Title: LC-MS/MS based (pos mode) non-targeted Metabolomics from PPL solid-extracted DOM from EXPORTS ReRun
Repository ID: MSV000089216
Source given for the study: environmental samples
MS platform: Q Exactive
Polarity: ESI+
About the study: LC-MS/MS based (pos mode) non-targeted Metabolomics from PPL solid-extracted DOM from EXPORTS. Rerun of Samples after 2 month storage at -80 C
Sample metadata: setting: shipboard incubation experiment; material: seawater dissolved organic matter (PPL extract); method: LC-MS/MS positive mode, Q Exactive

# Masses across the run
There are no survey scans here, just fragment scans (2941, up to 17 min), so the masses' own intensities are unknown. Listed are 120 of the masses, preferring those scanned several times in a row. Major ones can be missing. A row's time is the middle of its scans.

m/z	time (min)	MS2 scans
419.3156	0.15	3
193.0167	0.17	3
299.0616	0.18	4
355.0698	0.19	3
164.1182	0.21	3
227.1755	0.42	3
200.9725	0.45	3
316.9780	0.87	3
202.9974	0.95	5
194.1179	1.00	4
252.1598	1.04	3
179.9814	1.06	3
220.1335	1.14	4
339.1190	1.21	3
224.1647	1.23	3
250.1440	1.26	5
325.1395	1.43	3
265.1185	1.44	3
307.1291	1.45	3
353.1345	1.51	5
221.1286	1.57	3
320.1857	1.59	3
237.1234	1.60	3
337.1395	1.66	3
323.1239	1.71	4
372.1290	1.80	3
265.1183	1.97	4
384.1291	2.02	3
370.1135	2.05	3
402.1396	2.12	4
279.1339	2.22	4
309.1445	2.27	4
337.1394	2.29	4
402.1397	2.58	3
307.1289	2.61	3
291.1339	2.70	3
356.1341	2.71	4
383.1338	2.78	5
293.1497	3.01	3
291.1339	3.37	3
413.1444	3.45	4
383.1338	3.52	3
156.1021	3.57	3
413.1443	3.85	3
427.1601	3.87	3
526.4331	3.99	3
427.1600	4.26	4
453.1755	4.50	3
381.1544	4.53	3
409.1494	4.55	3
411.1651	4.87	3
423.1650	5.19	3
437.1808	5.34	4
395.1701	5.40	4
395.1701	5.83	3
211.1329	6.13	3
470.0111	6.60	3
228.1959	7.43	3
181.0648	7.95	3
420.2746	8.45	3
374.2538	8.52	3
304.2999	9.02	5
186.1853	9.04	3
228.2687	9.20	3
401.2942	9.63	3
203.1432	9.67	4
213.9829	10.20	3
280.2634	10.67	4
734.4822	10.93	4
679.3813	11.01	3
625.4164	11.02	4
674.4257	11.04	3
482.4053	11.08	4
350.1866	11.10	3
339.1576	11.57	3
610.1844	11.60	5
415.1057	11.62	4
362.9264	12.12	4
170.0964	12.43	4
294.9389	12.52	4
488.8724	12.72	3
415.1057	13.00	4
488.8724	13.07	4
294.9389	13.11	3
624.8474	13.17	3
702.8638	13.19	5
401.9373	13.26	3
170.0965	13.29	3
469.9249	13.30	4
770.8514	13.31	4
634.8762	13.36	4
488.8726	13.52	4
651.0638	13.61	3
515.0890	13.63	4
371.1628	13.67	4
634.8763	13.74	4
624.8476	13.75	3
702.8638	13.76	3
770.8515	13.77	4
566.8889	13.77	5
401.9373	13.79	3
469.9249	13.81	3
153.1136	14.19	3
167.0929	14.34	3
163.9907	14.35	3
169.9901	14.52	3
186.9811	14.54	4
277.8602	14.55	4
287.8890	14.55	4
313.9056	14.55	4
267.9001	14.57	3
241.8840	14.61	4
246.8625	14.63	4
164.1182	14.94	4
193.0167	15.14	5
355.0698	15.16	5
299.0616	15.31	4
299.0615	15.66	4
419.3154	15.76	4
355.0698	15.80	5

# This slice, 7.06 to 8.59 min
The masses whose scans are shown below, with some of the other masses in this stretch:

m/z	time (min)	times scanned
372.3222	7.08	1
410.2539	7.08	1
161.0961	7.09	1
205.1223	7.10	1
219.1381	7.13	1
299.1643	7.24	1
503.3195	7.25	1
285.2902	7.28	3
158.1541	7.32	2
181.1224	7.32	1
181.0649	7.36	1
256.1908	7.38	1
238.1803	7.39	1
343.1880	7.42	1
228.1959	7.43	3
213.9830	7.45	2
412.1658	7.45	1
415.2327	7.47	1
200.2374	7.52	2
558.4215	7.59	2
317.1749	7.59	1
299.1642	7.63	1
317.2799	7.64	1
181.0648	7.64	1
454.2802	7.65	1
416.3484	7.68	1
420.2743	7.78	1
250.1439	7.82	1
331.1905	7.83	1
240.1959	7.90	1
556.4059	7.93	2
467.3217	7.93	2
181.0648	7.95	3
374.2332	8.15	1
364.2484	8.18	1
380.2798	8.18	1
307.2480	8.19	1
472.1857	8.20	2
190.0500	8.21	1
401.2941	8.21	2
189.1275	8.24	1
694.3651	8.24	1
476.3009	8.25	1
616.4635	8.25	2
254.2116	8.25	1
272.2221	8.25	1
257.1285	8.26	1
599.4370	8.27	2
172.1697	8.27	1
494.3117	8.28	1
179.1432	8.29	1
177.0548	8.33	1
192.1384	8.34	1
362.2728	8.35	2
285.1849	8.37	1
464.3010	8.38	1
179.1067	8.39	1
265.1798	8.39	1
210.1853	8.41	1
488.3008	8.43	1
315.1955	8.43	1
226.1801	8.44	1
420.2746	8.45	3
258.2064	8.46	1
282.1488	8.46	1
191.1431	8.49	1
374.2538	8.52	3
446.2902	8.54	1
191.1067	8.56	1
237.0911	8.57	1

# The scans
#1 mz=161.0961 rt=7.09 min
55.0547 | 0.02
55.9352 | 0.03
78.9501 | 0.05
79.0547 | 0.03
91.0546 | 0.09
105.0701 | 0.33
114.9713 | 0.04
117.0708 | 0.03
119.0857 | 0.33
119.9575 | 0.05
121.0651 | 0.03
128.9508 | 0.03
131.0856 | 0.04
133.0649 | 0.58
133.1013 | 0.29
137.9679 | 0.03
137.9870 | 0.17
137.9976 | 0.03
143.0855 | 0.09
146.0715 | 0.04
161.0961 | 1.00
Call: The ion is C11H13O+. (p = 1.00).
Peak assignments:
- 161.0961 = C11H13O+ (precursor)
- 143.0855 = C11H11+ (loss of H2O)
- 133.1013 = C10H13+ (loss of CO)
- 133.0649 = C9H9O+ (loss of C2H4)
- 131.0856 = C10H11+ (loss of CH2O)
- 121.0651 = C8H9O+ (loss of C3H4)
- 119.0857 = C9H11+ (loss of C2H2O)
- 117.0708 = C9H9+ (loss of C2H4O)
- 105.0701 = C8H9+ (loss of C3H4O)
- 91.0546 = C7H7+ (loss of C4H6O)
- 79.0547 = C6H7+ (loss of C5H6O)
- 55.0547 = C4H7+

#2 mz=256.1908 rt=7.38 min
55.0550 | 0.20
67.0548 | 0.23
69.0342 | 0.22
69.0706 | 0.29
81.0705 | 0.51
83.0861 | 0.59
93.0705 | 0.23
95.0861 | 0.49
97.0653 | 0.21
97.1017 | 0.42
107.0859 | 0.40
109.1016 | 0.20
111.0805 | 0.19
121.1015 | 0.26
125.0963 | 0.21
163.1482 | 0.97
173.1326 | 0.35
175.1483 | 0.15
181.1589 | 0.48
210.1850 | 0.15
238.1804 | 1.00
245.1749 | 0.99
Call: The ion is C14H26NO3+. (p = 0.98).
Peak assignments:
- 238.1804 = C14H24NO2+ (loss of H2O)
- 210.1850 = C13H24NO+ (loss of CH2O2)
- 181.1589 = C12H21O+ (loss of C2H5NO2)
- 175.1483 = C13H19+
- 173.1326 = C13H17+
- 163.1482 = C12H19+ (loss of C2H7NO3)
- 125.0963 = C8H13O+
- 121.1015 = C9H13+
- 111.0805 = C7H11O+
- 109.1016 = C8H13+
- 107.0859 = C8H11+
- 97.1017 = C7H13+
- 97.0653 = C6H9O+
- 95.0861 = C7H11+
- 93.0705 = C7H9+
- 83.0861 = C6H11+
- 81.0705 = C6H9+
- 69.0706 = C5H9+
- 69.0342 = C4H5O+
- 67.0548 = C5H7+
- 55.0550 = C4H7+

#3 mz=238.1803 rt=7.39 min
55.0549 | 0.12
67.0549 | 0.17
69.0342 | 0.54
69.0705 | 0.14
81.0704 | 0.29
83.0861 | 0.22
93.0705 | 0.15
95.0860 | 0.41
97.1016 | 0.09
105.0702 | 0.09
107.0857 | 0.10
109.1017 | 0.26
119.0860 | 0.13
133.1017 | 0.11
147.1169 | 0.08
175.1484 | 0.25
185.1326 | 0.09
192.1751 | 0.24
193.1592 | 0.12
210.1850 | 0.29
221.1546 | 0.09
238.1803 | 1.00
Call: The ion is C14H24NO2+. (p = 0.96).
Peak assignments:
- 238.1803 = C14H24NO2+ (precursor)
- 221.1546 = C14H21O2+ (loss of NH3)
- 210.1850 = C13H24NO+ (loss of CO)
- 193.1592 = C13H21O+ (loss of CH3NO)
- 192.1751 = C13H22N+ (loss of CH2O2)
- 185.1326 = C14H17+ (loss of 2 H2O + NH3)
- 175.1484 = C13H19+ (loss of CH5NO2)
- 147.1169 = C11H15+ (loss of C3H9NO2)
- 133.1017 = C10H13+
- 119.0860 = C9H11+
- 109.1017 = C8H13+
- 107.0857 = C8H11+
- 105.0702 = C8H9+
- 97.1016 = C7H13+
- 95.0860 = C7H11+
- 93.0705 = C7H9+
- 83.0861 = C6H11+
- 81.0704 = C6H9+
- 69.0705 = C5H9+
- 69.0342 = C4H5O+
- 67.0549 = C5H7+
- 55.0549 = C4H7+

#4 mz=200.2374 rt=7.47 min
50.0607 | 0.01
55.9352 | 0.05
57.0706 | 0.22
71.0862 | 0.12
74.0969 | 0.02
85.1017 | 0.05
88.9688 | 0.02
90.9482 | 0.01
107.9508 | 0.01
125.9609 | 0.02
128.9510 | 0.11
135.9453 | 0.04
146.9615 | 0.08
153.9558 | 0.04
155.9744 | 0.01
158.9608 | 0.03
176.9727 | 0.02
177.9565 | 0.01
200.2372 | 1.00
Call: The ion is C13H30N+. (p = 0.98). Likely class: Organonitrogen compounds.
Peak assignments:
- 200.2372 = C13H30N+ (precursor)
- 85.1017 = C6H13+
- 74.0969 = C4H12N+
- 71.0862 = C5H11+
- 57.0706 = C4H9+

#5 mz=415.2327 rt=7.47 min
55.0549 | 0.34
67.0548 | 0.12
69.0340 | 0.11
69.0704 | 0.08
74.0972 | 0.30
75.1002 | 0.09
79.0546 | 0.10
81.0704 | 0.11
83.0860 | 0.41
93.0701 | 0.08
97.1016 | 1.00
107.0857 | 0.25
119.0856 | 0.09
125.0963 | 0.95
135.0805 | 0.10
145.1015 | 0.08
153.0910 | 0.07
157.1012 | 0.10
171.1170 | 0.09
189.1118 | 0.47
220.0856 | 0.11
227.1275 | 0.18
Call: The ion is C21H35O8+. (p = 0.94).
Peak assignments:
- 227.1275 = C12H19O4+
- 189.1118 = C9H17O4+
- 171.1170 = C13H15+
- 157.1012 = C12H13+
- 153.0910 = C9H13O2+
- 145.1015 = C11H13+
- 135.0805 = C9H11O+
- 125.0963 = C8H13O+
- 119.0856 = C9H11+
- 107.0857 = C8H11+
- 97.1016 = C7H13+
- 93.0701 = C7H9+
- 83.0860 = C6H11+
- 81.0704 = C6H9+
- 79.0546 = C6H7+
- 69.0704 = C5H9+
- 69.0340 = C4H5O+
- 67.0548 = C5H7+
- 55.0549 = C4H7+

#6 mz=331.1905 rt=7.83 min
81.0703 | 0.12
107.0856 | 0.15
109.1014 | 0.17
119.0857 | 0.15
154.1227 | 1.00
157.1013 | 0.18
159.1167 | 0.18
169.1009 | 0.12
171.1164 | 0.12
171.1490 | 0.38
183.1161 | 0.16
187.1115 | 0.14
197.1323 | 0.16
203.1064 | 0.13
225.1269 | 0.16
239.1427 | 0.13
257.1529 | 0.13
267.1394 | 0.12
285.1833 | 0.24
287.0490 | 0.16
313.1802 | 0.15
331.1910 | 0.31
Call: The ion is C20H27O4+. (p = 0.97).
Peak assignments:
- 331.1910 = C20H27O4+ (precursor)
- 313.1802 = C20H25O3+ (loss of H2O)
- 267.1394 = C18H19O2+
- 203.1064 = C13H15O2+
- 197.1323 = C15H17+
- 187.1115 = C13H15O+
- 171.1164 = C13H15+
- 169.1009 = C13H13+
- 159.1167 = C12H15+
- 157.1013 = C12H13+
- 119.0857 = C9H11+
- 109.1014 = C8H13+
- 107.0856 = C8H11+
- 81.0703 = C6H9+

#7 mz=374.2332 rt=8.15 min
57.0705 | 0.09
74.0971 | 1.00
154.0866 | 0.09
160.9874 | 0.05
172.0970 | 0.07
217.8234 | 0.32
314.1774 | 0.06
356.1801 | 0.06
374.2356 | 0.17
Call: The ion is C17H37NNaO4S+. This ion alone may not settle the call. (p = 0.97).
Peak assignments:
- 374.2356 = C17H37NNaO4S+ (precursor)
- 314.1774 = C14H29NNaO3S+ (loss of C3H8O)
- 172.0970 = C8H14NO3+
- 160.9874 = C3H6NaO4S+
- 154.0866 = C8H12NO2+
- 74.0971 = C4H12N+
- 57.0705 = C4H9+

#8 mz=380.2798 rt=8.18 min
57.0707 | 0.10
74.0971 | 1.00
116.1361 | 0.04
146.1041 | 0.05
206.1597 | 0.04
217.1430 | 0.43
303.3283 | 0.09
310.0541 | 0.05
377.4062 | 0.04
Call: The ion is C22H38NO4+. (p = 0.97).
Peak assignments:
- 74.0971 = C4H12N+
- 57.0707 = C4H9+

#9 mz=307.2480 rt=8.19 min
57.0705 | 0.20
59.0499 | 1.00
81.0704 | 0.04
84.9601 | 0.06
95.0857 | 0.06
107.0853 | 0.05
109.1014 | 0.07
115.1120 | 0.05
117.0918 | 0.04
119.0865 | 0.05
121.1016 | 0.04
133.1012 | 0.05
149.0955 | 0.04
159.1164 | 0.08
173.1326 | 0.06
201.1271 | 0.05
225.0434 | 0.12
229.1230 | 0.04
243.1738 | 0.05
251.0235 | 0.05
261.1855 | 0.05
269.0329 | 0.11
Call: Ion C16H35O5+, likely [M+H]+ of C16H34O5; structure open. (p = 0.93). Likely class: Organooxygen compounds. A better scan would help confirm this.
Structure candidates for C16H34O5 [M+H]+, most likely first:
- 3-[3-[3-(3-butoxypropoxy)propoxy]propoxy]propan-1-ol, CCCCOCCCOCCCOCCCOCCCO 0.20
- CCCCOCC(C)OCC(C)OCC(C)OCC(C)O 0.12
- something else 0.68
Peak assignments:
- 159.1164 = C12H15+
- 133.1012 = C10H13+
- 121.1016 = C9H13+
- 119.0865 = C9H11+
- 117.0918 = C6H13O2+
- 115.1120 = C7H15O+
- 109.1014 = C8H13+
- 107.0853 = C8H11+
- 95.0857 = C7H11+
- 81.0704 = C6H9+
- 59.0499 = C3H7O+
- 57.0705 = C4H9+

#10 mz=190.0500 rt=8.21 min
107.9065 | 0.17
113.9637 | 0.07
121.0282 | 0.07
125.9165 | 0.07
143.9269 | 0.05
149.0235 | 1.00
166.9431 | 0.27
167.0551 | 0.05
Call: Ion formula probably C10H8NO3+. (p = 0.52).
Peak assignments:
- 149.0235 = C8H5O3+ (loss of C2H3N)
- 121.0282 = C7H5O2+ (loss of C3H3NO)

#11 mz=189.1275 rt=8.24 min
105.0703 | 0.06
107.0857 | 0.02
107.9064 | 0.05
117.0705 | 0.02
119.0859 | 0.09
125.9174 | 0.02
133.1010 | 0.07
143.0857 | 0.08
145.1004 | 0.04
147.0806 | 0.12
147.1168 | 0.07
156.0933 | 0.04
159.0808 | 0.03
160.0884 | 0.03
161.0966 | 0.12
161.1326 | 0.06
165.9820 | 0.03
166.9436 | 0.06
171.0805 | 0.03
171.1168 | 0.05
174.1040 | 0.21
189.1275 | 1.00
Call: The ion is C13H17O+. (p = 1.00).
Peak assignments:
- 189.1275 = C13H17O+ (precursor)
- 174.1040 = C12H14O+•
- 171.1168 = C13H15+ (loss of H2O)
- 161.1326 = C12H17+ (loss of CO)
- 161.0966 = C11H13O+ (loss of C2H4)
- 160.0884 = C11H12O+•
- 159.0808 = C11H11O+ (loss of C2H6)
- 156.0933 = C12H12+•
- 147.1168 = C11H15+ (loss of C2H2O)
- 147.0806 = C10H11O+ (loss of C3H6)
- 143.0857 = C11H11+ (loss of C2H6O)
- 133.1010 = C10H13+ (loss of C3H4O)
- 119.0859 = C9H11+ (loss of C4H6O)
- 117.0705 = C9H9+ (loss of C4H8O)
- 107.0857 = C8H11+ (loss of C5H6O)
- 105.0703 = C8H9+ (loss of C5H8O)

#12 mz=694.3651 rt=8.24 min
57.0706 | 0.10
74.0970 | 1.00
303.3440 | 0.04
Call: By mass alone: 74.0970 C4H12N+. Ranked ion formulas (unconfirmed): C32H56NO15+, score 0.30.

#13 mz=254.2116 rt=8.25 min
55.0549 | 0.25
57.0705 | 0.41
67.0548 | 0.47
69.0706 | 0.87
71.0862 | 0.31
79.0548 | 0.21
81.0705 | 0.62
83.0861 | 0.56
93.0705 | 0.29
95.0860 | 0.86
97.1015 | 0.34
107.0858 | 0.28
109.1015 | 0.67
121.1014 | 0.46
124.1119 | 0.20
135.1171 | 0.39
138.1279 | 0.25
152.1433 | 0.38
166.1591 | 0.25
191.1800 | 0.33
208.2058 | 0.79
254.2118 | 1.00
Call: The ion is C15H28NO2+. (p = 0.99).
Peak assignments:
- 254.2118 = C15H28NO2+ (precursor)
- 208.2058 = C14H26N+ (loss of CH2O2)
- 191.1800 = C14H23+ (loss of CH5NO2)
- 166.1591 = C11H20N+ (loss of C4H8O2)
- 152.1433 = C10H18N+
- 138.1279 = C9H16N+
- 135.1171 = C10H15+
- 124.1119 = C8H14N+
- 121.1014 = C9H13+
- 109.1015 = C8H13+
- 107.0858 = C8H11+
- 97.1015 = C7H13+
- 95.0860 = C7H11+
- 93.0705 = C7H9+
- 83.0861 = C6H11+
- 81.0705 = C6H9+
- 79.0548 = C6H7+
- 71.0862 = C5H11+
- 69.0706 = C5H9+
- 67.0548 = C5H7+
- 57.0705 = C4H9+
- 55.0549 = C4H7+

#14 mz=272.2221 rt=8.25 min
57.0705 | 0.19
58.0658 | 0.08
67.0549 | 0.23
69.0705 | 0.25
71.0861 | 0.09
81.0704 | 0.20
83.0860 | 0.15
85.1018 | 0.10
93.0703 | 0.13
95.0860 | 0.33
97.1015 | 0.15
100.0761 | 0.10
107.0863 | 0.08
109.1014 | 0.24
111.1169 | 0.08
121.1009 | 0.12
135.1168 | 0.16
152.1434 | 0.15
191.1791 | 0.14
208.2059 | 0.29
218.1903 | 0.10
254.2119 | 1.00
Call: Ion C15H30NO3+, likely [M+H]+ of C15H29NO3; structure open. (p = 0.94).
Structure candidates for C15H29NO3 [M+H]+, most likely first:
- 15-amino-15-oxopentadecanoic acid, NC(=O)CCCCCCCCCCCCCC(=O)O (in silico) 0.16
- something else 0.84
Peak assignments:
- 254.2119 = C15H28NO2+ (loss of H2O)
- 218.1903 = C15H24N+ (loss of 3 H2O)
- 208.2059 = C14H26N+ (loss of CH2O2 + H2O)
- 191.1791 = C14H23+
- 152.1434 = C10H18N+
- 135.1168 = C10H15+
- 121.1009 = C9H13+
- 111.1169 = C8H15+
- 109.1014 = C8H13+
- 107.0863 = C8H11+
- 100.0761 = C5H10NO+
- 97.1015 = C7H13+
- 95.0860 = C7H11+
- 93.0703 = C7H9+
- 85.1018 = C6H13+
- 83.0860 = C6H11+
- 81.0704 = C6H9+
- 71.0861 = C5H11+
- 69.0705 = C5H9+
- 67.0549 = C5H7+
- 58.0658 = C3H8N+
- 57.0705 = C4H9+

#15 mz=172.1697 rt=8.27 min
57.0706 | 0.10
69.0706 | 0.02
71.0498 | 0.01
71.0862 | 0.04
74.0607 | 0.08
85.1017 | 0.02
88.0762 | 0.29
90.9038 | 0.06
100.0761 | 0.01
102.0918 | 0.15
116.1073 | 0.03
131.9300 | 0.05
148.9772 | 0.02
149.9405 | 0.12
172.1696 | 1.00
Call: Ion C10H22NO+, likely [M+H]+ of C10H21NO; structure open. (p = 0.99).
Structure candidates for C10H21NO [M+H]+, most likely first:
- Decanamide, CCCCCCCCCC(N)=O 0.49
- something else 0.51
Peak assignments:
- 172.1696 = C10H22NO+ (precursor)
- 116.1073 = C6H14NO+ (loss of C4H8)
- 102.0918 = C5H12NO+ (loss of C5H10)
- 100.0761 = C5H10NO+ (loss of C5H12)
- 88.0762 = C4H10NO+ (loss of C6H12)
- 85.1017 = C6H13+ (loss of C4H9NO)
- 74.0607 = C3H8NO+ (loss of C7H14)
- 71.0862 = C5H11+
- 71.0498 = C4H7O+
- 69.0706 = C5H9+
- 57.0706 = C4H9+

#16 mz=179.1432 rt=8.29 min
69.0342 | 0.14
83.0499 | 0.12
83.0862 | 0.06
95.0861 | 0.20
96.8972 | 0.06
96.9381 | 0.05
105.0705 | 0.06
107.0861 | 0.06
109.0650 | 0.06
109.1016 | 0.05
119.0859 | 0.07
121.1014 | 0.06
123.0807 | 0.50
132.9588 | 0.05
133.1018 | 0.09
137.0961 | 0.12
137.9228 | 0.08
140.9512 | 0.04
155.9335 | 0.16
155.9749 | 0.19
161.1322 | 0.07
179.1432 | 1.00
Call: Ion C12H19O+, likely [M+H]+ of C12H18O; structure open. (p = 0.94).
Peak assignments:
- 179.1432 = C12H19O+ (precursor)
- 161.1322 = C12H17+ (loss of H2O)
- 137.0961 = C9H13O+ (loss of C3H6)
- 133.1018 = C10H13+ (loss of C2H6O)
- 123.0807 = C8H11O+ (loss of C4H8)
- 121.1014 = C9H13+ (loss of C3H6O)
- 119.0859 = C9H11+ (loss of C3H8O)
- 109.1016 = C8H13+ (loss of C4H6O)
- 109.0650 = C7H9O+ (loss of C5H10)
- 107.0861 = C8H11+ (loss of C4H8O)
- 105.0705 = C8H9+ (loss of C4H10O)
- 95.0861 = C7H11+ (loss of C5H8O)
- 83.0862 = C6H11+ (loss of C6H8O)
- 83.0499 = C5H7O+ (loss of C7H12)
- 69.0342 = C4H5O+

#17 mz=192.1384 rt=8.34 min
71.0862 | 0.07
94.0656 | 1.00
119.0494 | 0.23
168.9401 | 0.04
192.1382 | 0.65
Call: Ion C12H18NO+, likely [M+H]+ of C12H17NO; structure open. (p = 0.99). Likely class: Benzene and substituted derivatives.
Structure candidates for C12H17NO [M+H]+, most likely first:
- 3-methyl-N-phenylpentanamide, CCC(C)CC(=O)Nc1ccccc1 0.10
- N-phenylhexanamide, CCCCCC(=O)Nc1ccccc1 0.08
- something else 0.82
Peak assignments:
- 192.1382 = C12H18NO+ (precursor)
- 119.0494 = C8H7O+ (loss of C4H11N)
- 94.0656 = C6H8N+ (loss of C6H10O)
- 71.0862 = C5H11+

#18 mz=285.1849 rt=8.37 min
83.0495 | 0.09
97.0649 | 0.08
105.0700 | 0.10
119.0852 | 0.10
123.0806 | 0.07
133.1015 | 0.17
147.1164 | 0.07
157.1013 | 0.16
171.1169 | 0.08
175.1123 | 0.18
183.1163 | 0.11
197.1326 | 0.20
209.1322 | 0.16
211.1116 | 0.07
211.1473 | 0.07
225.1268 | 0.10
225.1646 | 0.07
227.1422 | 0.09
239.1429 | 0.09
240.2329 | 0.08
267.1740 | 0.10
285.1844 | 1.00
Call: The ion is C19H25O2+. (p = 1.00).
Structure candidates, most likely first:
- Androsta-4,6-diene-3,17-dione, CC12CCC3C(C=CC4=CC(=O)CCC43C)C1CCC2=O as [M+H]+ 0.25
- 6beta-hydroxyandrost-4-ene-3,17-dione, CC12CCC3C(CC(O)C4=CC(=O)CCC43C)C1CCC2=O as [M+H-H2O]+ 0.04
- CC12CCC3C4(C)CCC(=O)C=C4CCC3(O)C1CCC2=O as [M+H-H2O]+ 0.03
- something else 0.68
Peak assignments:
- 285.1844 = C19H25O2+ (precursor)
- 239.1429 = C17H19O+ (loss of C2H6O)
- 225.1646 = C17H21+ (loss of C2H4O2)
- 211.1116 = C15H15O+ (loss of C4H10O)
- 209.1322 = C16H17+ (loss of C3H8O2)
- 197.1326 = C15H17+ (loss of C4H8O2)
- 175.1123 = C12H15O+
- 171.1169 = C13H15+
- 157.1013 = C12H13+
- 147.1164 = C11H15+
- 133.1015 = C10H13+
- 123.0806 = C8H11O+
- 119.0852 = C9H11+
- 105.0700 = C8H9+
- 97.0649 = C6H9O+
- 83.0495 = C5H7O+

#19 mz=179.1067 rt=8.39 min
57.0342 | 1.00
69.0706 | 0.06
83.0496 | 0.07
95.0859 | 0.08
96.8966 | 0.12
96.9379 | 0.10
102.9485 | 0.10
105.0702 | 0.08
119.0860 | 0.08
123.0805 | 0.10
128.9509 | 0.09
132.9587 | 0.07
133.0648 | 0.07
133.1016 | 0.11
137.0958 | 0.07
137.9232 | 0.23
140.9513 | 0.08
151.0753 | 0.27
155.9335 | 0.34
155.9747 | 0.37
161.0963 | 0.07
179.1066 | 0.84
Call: Ion C11H15O2+, likely [M+H]+ of C11H14O2; structure open. (p = 0.95).
Peak assignments:
- 179.1066 = C11H15O2+ (precursor)
- 161.0963 = C11H13O+ (loss of H2O)
- 151.0753 = C9H11O2+ (loss of C2H4)
- 137.0958 = C9H13O+ (loss of C2H2O)
- 133.1016 = C10H13+ (loss of CH2O2)
- 133.0648 = C9H9O+ (loss of C2H6O)
- 123.0805 = C8H11O+ (loss of C3H4O)
- 119.0860 = C9H11+ (loss of C2H4O2)
- 105.0702 = C8H9+ (loss of C3H6O2)
- 95.0859 = C7H11+ (loss of C4H4O2)
- 83.0496 = C5H7O+ (loss of C6H8O)
- 69.0706 = C5H9+
- 57.0342 = C3H5O+

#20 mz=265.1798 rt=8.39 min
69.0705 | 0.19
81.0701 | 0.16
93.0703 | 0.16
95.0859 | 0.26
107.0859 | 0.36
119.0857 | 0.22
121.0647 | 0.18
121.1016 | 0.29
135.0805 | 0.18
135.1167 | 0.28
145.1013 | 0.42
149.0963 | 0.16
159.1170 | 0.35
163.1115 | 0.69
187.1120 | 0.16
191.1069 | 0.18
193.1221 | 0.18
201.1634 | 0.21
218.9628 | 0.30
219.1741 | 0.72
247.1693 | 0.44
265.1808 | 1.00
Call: The ion is C16H25O3+. (p = 0.99).
Peak assignments:
- 265.1808 = C16H25O3+ (precursor)
- 247.1693 = C16H23O2+ (loss of H2O)
- 219.1741 = C15H23O+ (loss of CH2O2)
- 201.1634 = C15H21+ (loss of CH2O2 + H2O)
- 193.1221 = C12H17O2+ (loss of C4H8O)
- 191.1069 = C12H15O2+ (loss of C4H10O)
- 187.1120 = C13H15O+
- 163.1115 = C11H15O+
- 159.1170 = C12H15+
- 149.0963 = C10H13O+
- 145.1013 = C11H13+
- 135.1167 = C10H15+
- 135.0805 = C9H11O+
- 121.1016 = C9H13+
- 121.0647 = C8H9O+
- 119.0857 = C9H11+
- 107.0859 = C8H11+
- 95.0859 = C7H11+
- 93.0703 = C7H9+
- 81.0701 = C6H9+
- 69.0705 = C5H9+

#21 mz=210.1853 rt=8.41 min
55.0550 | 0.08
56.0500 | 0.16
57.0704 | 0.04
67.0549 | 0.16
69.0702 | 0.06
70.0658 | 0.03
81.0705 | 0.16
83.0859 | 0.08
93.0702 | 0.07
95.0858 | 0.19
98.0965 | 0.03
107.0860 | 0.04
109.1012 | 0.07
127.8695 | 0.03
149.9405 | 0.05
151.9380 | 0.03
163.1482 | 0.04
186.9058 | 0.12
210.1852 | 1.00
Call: The ion is C13H24NO+. (p = 0.99).
Peak assignments:
- 210.1852 = C13H24NO+ (precursor)
- 163.1482 = C12H19+ (loss of CH5NO)
- 109.1012 = C8H13+
- 107.0860 = C8H11+
- 98.0965 = C6H12N+
- 95.0858 = C7H11+
- 93.0702 = C7H9+
- 83.0859 = C6H11+
- 81.0705 = C6H9+
- 70.0658 = C4H8N+
- 69.0702 = C5H9+
- 67.0549 = C5H7+
- 57.0704 = C4H9+
- 56.0500 = C3H6N+
- 55.0550 = C4H7+

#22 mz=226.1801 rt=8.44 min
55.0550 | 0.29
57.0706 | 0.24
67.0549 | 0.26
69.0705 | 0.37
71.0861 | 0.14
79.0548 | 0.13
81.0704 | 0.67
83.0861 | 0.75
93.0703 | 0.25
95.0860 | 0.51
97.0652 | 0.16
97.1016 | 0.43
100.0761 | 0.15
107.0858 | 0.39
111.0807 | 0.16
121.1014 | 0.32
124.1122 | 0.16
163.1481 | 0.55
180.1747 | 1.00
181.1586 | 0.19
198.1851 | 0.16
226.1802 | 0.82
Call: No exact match. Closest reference: FA 13:1;O2 ([M+H-H2O]+ 227.1642), shifted by -0.9840 (+HN -O). That gives C13H24NO2+. Reads as O replaced by NH (such as acid to amide). The formula is firmer than the structure.
Peak assignments:
- 226.1802 = C13H24NO2+ (precursor)
- 181.1586 = C12H21O+ (loss of CH3NO)
- 180.1747 = C12H22N+ (loss of CH2O2)
- 163.1481 = C12H19+ (loss of CH5NO2)
- 124.1122 = C8H14N+
- 121.1014 = C9H13+
- 111.0807 = C7H11O+
- 107.0858 = C8H11+
- 100.0761 = C5H10NO+
- 97.1016 = C7H13+
- 97.0652 = C6H9O+
- 95.0860 = C7H11+
- 93.0703 = C7H9+
- 83.0861 = C6H11+
- 81.0704 = C6H9+
- 79.0548 = C6H7+
- 71.0861 = C5H11+
- 69.0705 = C5H9+
- 67.0549 = C5H7+
- 57.0706 = C4H9+
- 55.0550 = C4H7+

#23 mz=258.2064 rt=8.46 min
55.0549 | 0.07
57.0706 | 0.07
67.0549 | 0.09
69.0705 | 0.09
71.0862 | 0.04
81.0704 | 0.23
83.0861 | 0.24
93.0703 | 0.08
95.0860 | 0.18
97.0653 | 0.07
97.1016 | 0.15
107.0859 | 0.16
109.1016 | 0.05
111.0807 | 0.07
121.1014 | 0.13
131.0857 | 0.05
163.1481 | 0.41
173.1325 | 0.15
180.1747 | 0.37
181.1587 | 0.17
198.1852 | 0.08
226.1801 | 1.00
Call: Ion C14H28NO3+, likely [M+H]+ of C14H27NO3; structure open. (p = 0.99). Likely class: Fatty Acyls.
Structure candidates for C14H27NO3 [M+H]+, most likely first:
- COC(=O)CCCCCCCCCCCC(N)=O (in silico) 0.09
- 14-amino-14-oxotetradecanoic acid, NC(=O)CCCCCCCCCCCCC(=O)O (in silico) 0.03
- something else 0.88
Peak assignments:
- 226.1801 = C13H24NO2+ (loss of CH4O)
- 198.1852 = C12H24NO+ (loss of C2H4O2)
- 181.1587 = C12H21O+ (loss of C2H7NO2)
- 180.1747 = C12H22N+ (loss of C2H6O3)
- 173.1325 = C13H17+
- 163.1481 = C12H19+
- 131.0857 = C10H11+
- 121.1014 = C9H13+
- 111.0807 = C7H11O+
- 109.1016 = C8H13+
- 107.0859 = C8H11+
- 97.1016 = C7H13+
- 97.0653 = C6H9O+
- 95.0860 = C7H11+
- 93.0703 = C7H9+
- 83.0861 = C6H11+
- 81.0704 = C6H9+
- 71.0862 = C5H11+
- 69.0705 = C5H9+
- 67.0549 = C5H7+
- 57.0706 = C4H9+
- 55.0549 = C4H7+

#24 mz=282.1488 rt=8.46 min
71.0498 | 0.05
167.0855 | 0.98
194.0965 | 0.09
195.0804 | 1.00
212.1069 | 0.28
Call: Ion C18H20NO2+, likely [M+H]+ of C18H19NO2; structure open. (p = 0.97).
Structure candidates for C18H19NO2 [M+H]+, most likely first:
- CCCC(=O)NC(C(=O)c1ccccc1)c1ccccc1 (in silico) 0.07
- 2-methyl-N-(2-oxo-1,2-diphenylethyl)propanamide, CC(C)C(=O)NC(C(=O)c1ccccc1)c1ccccc1 0.05
- something else 0.88
Peak assignments:
- 212.1069 = C14H14NO+ (loss of C4H6O)
- 195.0804 = C14H11O+ (loss of C4H9NO)
- 194.0965 = C14H12N+ (loss of C4H8O2)
- 167.0855 = C13H11+
- 71.0498 = C4H7O+

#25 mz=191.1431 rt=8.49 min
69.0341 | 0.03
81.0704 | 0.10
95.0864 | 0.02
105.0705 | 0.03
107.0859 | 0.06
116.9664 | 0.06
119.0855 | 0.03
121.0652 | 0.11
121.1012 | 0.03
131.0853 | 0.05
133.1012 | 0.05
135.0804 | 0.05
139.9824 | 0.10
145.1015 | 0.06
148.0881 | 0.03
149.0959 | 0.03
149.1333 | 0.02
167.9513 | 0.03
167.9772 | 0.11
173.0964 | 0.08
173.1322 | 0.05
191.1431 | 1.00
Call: The ion is C13H19O+. (p = 0.98).
Peak assignments:
- 191.1431 = C13H19O+ (precursor)
- 173.1322 = C13H17+ (loss of H2O)
- 149.1333 = C11H17+ (loss of C2H2O)
- 149.0959 = C10H13O+ (loss of C3H6)
- 148.0881 = C10H12O+•
- 145.1015 = C11H13+ (loss of C2H6O)
- 135.0804 = C9H11O+ (loss of C4H8)
- 133.1012 = C10H13+ (loss of C3H6O)
- 131.0853 = C10H11+ (loss of C3H8O)
- 121.1012 = C9H13+ (loss of C4H6O)
- 121.0652 = C8H9O+ (loss of C5H10)
- 119.0855 = C9H11+ (loss of C4H8O)
- 107.0859 = C8H11+ (loss of C5H8O)
- 105.0705 = C8H9+ (loss of C5H10O)
- 95.0864 = C7H11+ (loss of C6H8O)
- 81.0704 = C6H9+
- 69.0341 = C4H5O+

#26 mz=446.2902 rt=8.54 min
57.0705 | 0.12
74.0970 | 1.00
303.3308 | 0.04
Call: The ion is C26H40NO5+. This ion alone may not settle the call. (p = 0.91).
Peak assignments:
- 74.0970 = C4H12N+
- 57.0705 = C4H9+

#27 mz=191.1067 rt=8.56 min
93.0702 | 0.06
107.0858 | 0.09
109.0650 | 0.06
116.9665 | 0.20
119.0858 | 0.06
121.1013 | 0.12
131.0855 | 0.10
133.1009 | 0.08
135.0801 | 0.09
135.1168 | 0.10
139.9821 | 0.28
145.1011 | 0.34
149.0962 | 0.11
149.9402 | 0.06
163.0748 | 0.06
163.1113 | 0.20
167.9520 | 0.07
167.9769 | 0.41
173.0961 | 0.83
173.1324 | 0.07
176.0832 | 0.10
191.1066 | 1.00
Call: The ion is C12H15O2+. (p = 1.00).
Structure candidates for C12H14O2 [M+H]+, most likely first:
- Ligustilide, CCCC=C1OC(=O)C2=C1CCC=C2 0.14
- something else 0.86
Peak assignments:
- 191.1066 = C12H15O2+ (precursor)
- 176.0832 = C11H12O2+•
- 173.0961 = C12H13O+ (loss of H2O)
- 163.1113 = C11H15O+ (loss of CO)
- 149.0962 = C10H13O+ (loss of C2H2O)
- 145.1011 = C11H13+ (loss of CH2O2)
- 135.1168 = C10H15+ (loss of C2O2)
- 135.0801 = C9H11O+ (loss of C3H4O)
- 133.1009 = C10H13+ (loss of C2H2O2)
- 131.0855 = C10H11+ (loss of C2H4O2)
- 121.1013 = C9H13+ (loss of C3H2O2)
- 119.0858 = C9H11+ (loss of C3H4O2)
- 109.0650 = C7H9O+ (loss of C5H6O)
- 107.0858 = C8H11+ (loss of C4H4O2)
- 93.0702 = C7H9+ (loss of C5H6O2)

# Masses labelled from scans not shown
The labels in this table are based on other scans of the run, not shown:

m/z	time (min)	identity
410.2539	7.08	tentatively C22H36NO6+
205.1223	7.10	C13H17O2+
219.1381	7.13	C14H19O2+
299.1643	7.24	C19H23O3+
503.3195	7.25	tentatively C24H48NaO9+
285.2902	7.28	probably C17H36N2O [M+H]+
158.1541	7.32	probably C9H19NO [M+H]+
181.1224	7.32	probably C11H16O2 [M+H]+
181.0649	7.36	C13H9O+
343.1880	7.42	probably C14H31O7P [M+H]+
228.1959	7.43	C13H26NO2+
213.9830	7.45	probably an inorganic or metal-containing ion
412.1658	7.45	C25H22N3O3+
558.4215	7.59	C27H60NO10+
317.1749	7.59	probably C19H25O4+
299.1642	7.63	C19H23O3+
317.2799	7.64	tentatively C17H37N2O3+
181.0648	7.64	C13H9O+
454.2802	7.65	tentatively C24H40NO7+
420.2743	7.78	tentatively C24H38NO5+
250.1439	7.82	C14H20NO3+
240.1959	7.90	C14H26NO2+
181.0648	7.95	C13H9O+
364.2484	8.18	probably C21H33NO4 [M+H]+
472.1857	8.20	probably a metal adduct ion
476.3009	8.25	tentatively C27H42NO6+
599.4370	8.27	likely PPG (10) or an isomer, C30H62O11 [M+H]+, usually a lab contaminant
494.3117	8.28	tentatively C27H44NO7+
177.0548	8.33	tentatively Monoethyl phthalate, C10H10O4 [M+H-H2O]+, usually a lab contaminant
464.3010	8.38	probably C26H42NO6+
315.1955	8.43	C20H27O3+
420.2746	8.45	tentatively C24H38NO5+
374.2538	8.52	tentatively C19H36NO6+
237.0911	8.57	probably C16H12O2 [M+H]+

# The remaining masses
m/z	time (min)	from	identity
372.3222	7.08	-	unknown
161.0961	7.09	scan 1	C11H13O+
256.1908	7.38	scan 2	C14H26NO3+
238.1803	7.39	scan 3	C14H24NO2+
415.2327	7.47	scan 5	C21H35O8+
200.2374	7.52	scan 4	C13H30N+
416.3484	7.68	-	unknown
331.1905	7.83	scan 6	C20H27O4+
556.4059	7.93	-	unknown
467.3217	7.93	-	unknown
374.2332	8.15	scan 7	probably C17H37NNaO4S+
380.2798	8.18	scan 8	C22H38NO4+
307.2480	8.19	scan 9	probably C16H34O5 [M+H]+
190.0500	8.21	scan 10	tentatively C10H8NO3+
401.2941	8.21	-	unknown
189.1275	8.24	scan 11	C13H17O+
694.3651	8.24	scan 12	unknown
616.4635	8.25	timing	probably [M+NH4]+ of the molecule that gives 599.4370 (likely PPG (10) or an isomer), usually a lab contaminant
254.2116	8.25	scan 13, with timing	probably [M+H-H2O]+ of the molecule that gives 272.2221 (C15H29NO3)
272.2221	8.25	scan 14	probably C15H29NO3 [M+H]+
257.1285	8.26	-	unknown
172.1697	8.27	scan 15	probably C10H21NO [M+H]+
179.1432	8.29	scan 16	probably C12H18O [M+H]+
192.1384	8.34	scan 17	probably C12H17NO [M+H]+
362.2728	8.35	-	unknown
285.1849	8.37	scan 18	C19H25O2+
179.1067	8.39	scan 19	probably C11H14O2 [M+H]+
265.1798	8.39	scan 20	C16H25O3+
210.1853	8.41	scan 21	C13H24NO+
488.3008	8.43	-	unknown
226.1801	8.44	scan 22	C13H24NO2+
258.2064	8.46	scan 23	probably C14H27NO3 [M+H]+
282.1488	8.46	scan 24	probably C18H19NO2 [M+H]+
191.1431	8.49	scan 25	C13H19O+
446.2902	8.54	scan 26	probably C26H40NO5+
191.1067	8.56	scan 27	C12H15O2+

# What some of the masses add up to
- At 8.25 min, 2 masses probably come from one molecule, C15H29NO3: 272.2221 [M+H]+ and 254.2116 [M+H-H2O]+.
- At 8.27 min, 2 masses probably come from one molecule, likely PPG (10) or an isomer (C30H62O11), usually a lab contaminant: 599.4370 [M+H]+ and 616.4635 [M+NH4]+.